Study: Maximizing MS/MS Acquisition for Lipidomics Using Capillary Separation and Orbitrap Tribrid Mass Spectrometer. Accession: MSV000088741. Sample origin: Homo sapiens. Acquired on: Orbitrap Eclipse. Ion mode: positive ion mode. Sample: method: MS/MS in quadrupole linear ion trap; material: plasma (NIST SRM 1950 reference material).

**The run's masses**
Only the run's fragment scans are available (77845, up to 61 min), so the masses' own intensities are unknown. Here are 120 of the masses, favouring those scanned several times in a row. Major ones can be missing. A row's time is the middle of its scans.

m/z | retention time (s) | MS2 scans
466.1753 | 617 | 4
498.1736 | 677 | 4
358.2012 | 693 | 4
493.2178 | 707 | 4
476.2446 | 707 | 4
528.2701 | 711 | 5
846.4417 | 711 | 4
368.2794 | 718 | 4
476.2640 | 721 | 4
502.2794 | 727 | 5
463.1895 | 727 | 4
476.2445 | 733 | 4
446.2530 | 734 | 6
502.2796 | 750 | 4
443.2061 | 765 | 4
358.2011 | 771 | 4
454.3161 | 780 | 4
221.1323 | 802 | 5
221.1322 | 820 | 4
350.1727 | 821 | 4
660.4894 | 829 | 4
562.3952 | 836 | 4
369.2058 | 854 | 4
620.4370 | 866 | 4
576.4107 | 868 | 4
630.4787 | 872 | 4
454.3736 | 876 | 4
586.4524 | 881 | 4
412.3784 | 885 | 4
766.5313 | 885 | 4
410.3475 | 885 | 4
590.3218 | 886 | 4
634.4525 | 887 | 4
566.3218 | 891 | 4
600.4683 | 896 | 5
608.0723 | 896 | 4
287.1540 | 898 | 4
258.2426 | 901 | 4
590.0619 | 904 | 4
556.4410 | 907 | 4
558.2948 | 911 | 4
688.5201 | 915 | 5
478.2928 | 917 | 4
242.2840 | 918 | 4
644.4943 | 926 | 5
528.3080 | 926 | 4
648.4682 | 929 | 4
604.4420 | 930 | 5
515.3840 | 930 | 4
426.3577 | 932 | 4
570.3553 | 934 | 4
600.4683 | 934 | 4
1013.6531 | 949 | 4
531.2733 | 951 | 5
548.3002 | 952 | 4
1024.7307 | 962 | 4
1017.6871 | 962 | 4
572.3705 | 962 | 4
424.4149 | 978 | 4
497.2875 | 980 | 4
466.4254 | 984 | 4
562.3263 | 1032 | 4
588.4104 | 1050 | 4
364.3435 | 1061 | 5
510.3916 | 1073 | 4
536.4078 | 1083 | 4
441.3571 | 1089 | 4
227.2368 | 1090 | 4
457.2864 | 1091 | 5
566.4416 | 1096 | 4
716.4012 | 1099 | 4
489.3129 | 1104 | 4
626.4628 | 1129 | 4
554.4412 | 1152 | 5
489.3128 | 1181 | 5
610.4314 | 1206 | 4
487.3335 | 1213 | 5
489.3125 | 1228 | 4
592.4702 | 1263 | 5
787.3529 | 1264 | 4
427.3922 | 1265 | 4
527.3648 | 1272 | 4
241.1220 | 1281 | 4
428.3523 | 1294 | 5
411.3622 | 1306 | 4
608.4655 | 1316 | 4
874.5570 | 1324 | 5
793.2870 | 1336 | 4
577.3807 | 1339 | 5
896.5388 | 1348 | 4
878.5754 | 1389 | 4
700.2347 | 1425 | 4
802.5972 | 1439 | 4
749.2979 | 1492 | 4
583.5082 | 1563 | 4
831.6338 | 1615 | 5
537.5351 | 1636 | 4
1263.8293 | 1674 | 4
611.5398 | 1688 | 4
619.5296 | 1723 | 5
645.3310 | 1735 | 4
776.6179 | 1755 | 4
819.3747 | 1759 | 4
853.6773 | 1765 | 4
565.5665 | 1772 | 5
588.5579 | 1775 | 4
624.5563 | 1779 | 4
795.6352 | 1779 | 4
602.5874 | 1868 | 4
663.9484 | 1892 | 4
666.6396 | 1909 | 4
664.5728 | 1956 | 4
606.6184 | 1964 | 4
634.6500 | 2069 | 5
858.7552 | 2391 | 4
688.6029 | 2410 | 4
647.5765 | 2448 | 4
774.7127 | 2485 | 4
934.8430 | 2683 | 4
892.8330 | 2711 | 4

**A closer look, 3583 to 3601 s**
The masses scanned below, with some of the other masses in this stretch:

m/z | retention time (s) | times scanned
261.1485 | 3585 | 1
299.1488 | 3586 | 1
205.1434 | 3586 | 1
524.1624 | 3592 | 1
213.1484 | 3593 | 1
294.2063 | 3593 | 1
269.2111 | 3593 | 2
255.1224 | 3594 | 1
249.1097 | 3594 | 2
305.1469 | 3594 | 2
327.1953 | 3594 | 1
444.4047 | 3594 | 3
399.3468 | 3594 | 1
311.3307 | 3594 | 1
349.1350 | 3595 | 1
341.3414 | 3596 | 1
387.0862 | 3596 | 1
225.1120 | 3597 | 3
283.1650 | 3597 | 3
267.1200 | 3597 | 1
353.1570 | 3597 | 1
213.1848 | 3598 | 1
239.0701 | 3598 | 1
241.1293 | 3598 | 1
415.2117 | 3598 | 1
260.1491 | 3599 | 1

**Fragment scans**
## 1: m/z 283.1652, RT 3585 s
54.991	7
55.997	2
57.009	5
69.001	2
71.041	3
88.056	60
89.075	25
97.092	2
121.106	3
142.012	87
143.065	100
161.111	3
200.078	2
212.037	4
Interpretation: Best ion formula, uncertain: C14H23N2O4+. This scan alone may not settle the call. Some main peaks are unassigned, so the spectrum may be mixed.

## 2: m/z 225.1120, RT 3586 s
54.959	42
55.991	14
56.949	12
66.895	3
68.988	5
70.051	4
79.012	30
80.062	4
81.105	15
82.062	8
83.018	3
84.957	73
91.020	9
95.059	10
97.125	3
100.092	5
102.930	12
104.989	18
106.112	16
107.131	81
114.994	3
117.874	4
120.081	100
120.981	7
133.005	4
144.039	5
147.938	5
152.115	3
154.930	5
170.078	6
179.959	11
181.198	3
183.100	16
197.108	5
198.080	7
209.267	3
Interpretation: Precursor loses C2H2O to 183.100.

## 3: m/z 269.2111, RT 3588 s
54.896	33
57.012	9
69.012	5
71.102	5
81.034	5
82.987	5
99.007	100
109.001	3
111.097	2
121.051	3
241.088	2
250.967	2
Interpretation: Best ion formula, uncertain: C16H29O3+.
Annotated peaks: 81.034 C5H5O+; 99.007 C4H3O3+

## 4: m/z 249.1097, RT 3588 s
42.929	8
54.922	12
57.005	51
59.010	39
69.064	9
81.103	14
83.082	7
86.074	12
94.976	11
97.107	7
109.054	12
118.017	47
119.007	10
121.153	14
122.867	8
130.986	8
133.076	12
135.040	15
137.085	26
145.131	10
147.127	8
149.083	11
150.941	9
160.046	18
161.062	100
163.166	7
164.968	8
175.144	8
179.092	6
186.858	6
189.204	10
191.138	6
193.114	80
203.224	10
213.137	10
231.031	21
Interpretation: Best ion formula, uncertain: C12H18NaO4+. This scan alone may not settle the call. Some main peaks are unassigned, so the spectrum may be mixed.

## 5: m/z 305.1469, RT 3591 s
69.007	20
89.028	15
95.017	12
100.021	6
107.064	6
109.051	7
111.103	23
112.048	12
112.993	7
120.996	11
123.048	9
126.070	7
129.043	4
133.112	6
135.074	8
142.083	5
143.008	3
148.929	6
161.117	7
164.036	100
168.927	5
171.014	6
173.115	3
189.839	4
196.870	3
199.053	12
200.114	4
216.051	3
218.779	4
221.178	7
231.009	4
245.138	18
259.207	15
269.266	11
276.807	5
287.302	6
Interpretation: Best ion formula, uncertain: C14H22N2NaO4+. This scan alone may not settle the call.

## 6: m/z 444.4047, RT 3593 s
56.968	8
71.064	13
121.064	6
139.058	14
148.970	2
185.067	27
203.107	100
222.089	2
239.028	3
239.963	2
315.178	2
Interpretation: Best ion formula, uncertain: C26H54NO4+.

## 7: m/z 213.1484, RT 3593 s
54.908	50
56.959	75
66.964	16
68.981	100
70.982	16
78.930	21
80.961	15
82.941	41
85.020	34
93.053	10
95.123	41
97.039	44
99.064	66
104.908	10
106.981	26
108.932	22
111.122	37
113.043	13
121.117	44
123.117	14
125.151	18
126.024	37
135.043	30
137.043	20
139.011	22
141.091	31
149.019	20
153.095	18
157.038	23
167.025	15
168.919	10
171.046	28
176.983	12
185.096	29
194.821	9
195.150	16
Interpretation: Best ion formula, uncertain: C12H21O3+. Another ion of the same compound would help confirm this. Some main peaks are unassigned, so the spectrum may be mixed.

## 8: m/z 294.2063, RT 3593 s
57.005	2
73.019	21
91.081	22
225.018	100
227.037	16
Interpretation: Best ion formula, uncertain: C17H28NO3+. Some main peaks are unassigned, so the spectrum may be mixed.

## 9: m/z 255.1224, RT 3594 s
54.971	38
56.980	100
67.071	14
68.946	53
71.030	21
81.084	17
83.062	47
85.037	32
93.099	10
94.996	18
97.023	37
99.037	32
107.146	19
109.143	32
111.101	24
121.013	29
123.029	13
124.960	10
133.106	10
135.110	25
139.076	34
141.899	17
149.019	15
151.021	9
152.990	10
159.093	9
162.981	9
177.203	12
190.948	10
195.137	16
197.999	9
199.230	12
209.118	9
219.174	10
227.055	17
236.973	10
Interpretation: Not annotated.

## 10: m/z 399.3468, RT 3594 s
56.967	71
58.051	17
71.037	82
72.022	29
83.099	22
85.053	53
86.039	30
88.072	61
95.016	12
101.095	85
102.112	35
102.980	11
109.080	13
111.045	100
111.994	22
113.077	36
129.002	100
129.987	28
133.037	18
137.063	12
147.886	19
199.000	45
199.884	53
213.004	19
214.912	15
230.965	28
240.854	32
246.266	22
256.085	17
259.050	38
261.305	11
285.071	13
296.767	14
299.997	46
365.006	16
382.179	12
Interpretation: Best ion formula, uncertain: C24H47O4+. Some main peaks are unassigned, so the spectrum may be mixed.

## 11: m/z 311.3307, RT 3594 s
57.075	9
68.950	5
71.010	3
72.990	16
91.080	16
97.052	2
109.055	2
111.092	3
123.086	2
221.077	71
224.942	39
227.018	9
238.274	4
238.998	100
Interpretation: Likely siloxane background ion. This scan alone may not settle the call.

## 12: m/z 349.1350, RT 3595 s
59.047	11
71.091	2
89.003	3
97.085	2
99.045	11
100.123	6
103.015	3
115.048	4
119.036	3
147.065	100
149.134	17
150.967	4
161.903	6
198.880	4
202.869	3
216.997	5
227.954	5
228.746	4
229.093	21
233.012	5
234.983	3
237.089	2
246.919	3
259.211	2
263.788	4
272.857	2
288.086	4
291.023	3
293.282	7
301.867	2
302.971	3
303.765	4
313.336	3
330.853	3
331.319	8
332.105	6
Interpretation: Candidate ion formulas, none certain: C12H21N4O8+, score 0.30.

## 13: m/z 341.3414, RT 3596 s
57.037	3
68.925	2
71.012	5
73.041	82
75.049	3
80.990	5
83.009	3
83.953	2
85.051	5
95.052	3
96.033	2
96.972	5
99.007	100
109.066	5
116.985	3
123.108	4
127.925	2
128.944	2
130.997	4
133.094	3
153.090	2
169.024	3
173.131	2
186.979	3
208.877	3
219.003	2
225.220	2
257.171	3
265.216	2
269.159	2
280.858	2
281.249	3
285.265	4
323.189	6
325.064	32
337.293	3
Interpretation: Best ion formula, uncertain: C22H45O2+. Some main peaks are unassigned, so the spectrum may be mixed.

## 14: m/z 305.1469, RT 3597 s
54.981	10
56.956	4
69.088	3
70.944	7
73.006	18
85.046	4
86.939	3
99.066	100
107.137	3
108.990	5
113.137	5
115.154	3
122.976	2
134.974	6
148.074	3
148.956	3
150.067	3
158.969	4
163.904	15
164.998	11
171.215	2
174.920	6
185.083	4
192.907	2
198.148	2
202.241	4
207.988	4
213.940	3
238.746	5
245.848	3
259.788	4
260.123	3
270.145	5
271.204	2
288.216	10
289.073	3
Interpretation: Best ion formula, uncertain: C14H22N2NaO4+. This scan alone may not settle the call.

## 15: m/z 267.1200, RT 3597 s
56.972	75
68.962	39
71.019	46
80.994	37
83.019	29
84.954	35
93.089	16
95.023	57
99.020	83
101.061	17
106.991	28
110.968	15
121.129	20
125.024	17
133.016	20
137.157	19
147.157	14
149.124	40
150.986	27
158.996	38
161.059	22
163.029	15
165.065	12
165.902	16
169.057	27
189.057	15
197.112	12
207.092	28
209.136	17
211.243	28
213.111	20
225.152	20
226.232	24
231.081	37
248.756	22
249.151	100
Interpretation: Best ion formula, uncertain: C12H20NaO5+. Another ion of the same compound would help confirm this. Some main peaks are unassigned, so the spectrum may be mixed.

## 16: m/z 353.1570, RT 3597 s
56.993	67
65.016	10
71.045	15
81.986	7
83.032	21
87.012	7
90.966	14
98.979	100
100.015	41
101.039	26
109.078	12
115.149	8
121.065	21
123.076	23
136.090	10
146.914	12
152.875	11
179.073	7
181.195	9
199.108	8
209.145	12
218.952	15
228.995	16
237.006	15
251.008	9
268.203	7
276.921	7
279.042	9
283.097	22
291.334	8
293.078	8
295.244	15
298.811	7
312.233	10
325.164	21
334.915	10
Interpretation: Best ion formula, uncertain: C16H26NaO7+. Some main peaks are unassigned, so the spectrum may be mixed.

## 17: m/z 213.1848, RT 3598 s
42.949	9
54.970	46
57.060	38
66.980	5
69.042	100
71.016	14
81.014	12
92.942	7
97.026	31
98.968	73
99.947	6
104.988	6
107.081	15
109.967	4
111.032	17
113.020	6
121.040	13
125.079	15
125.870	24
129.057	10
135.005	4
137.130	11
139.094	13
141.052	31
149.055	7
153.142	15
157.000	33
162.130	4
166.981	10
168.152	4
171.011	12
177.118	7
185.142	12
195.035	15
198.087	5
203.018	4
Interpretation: Best ion formula, uncertain: C13H25O2+. Some main peaks are unassigned, so the spectrum may be mixed.

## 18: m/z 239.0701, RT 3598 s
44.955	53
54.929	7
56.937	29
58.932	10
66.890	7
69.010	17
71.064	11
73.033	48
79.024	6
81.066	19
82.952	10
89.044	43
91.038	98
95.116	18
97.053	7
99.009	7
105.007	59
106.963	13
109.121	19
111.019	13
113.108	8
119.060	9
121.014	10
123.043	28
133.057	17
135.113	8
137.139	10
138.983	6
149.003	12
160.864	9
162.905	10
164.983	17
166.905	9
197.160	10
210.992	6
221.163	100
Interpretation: Unknown.

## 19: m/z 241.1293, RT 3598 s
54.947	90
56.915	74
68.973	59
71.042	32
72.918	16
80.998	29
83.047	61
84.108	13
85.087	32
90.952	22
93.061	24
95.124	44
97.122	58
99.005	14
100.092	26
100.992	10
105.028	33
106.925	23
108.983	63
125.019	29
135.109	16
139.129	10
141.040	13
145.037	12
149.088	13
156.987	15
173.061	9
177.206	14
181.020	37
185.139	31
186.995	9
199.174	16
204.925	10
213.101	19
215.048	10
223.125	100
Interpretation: Not annotated.

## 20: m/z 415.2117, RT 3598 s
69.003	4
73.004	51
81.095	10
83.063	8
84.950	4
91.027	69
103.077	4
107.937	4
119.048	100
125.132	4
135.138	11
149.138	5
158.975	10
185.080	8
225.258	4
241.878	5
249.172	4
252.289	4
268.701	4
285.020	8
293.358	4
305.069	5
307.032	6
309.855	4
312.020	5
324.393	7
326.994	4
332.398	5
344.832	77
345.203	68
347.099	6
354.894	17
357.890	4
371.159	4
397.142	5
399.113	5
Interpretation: Best ion formula, uncertain: C24H31O6+.

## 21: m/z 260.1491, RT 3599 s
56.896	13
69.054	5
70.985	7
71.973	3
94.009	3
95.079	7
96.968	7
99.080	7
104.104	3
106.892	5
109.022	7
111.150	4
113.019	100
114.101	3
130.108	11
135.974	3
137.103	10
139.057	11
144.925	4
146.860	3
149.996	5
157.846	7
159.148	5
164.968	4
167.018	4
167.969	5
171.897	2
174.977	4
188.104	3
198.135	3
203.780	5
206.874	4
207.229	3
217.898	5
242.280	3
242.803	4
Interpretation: Best ion formula, uncertain: C12H22NO5+. Some main peaks are unassigned, so the spectrum may be mixed.

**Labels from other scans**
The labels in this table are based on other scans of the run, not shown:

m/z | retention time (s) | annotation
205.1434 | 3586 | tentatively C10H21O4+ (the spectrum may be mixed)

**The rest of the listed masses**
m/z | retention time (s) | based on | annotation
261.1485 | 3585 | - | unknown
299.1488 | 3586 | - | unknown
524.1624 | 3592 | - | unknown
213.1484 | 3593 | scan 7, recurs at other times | tentatively C12H21O3+ (the spectrum may be mixed) (perhaps background, or a peak's tail)
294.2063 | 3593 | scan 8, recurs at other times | tentatively C17H28NO3+ (the spectrum may be mixed) (perhaps background, or a peak's tail)
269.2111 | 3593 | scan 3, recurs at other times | tentatively C16H29O3+ (perhaps background, or a peak's tail)
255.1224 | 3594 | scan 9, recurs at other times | unknown (perhaps background, or a peak's tail)
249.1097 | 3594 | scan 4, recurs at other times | tentatively C12H18NaO4+ (the spectrum may be mixed) (perhaps background, or a peak's tail)
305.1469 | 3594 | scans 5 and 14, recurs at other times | tentatively C14H22N2NaO4+ (perhaps background, or a peak's tail)
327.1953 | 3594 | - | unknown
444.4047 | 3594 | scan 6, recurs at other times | tentatively C26H54NO4+ (perhaps background, or a peak's tail)
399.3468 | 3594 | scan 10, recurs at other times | tentatively C24H47O4+ (the spectrum may be mixed) (perhaps background, or a peak's tail)
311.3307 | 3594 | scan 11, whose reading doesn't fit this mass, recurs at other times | unknown (perhaps background, or a peak's tail)
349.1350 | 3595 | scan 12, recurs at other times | unknown (perhaps background, or a peak's tail)
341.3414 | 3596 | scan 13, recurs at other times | tentatively C22H45O2+ (the spectrum may be mixed) (perhaps background, or a peak's tail)
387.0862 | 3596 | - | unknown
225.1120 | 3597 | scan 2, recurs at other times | unknown (perhaps background, or a peak's tail)
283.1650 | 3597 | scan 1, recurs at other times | tentatively C14H23N2O4+ (the spectrum may be mixed) (perhaps background, or a peak's tail)
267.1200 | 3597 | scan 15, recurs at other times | tentatively C12H20NaO5+ (the spectrum may be mixed) (perhaps background, or a peak's tail)
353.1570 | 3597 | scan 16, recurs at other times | tentatively C16H26NaO7+ (the spectrum may be mixed) (perhaps background, or a peak's tail)
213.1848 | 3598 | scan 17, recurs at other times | tentatively C13H25O2+ (the spectrum may be mixed) (perhaps background, or a peak's tail)
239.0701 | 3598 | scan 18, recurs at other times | unknown (perhaps background, or a peak's tail)
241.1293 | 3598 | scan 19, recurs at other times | unknown (perhaps background, or a peak's tail)
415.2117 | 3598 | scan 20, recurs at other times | tentatively C24H31O6+ (perhaps background, or a peak's tail)
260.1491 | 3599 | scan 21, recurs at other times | tentatively C12H22NO5+ (the spectrum may be mixed) (perhaps background, or a peak's tail)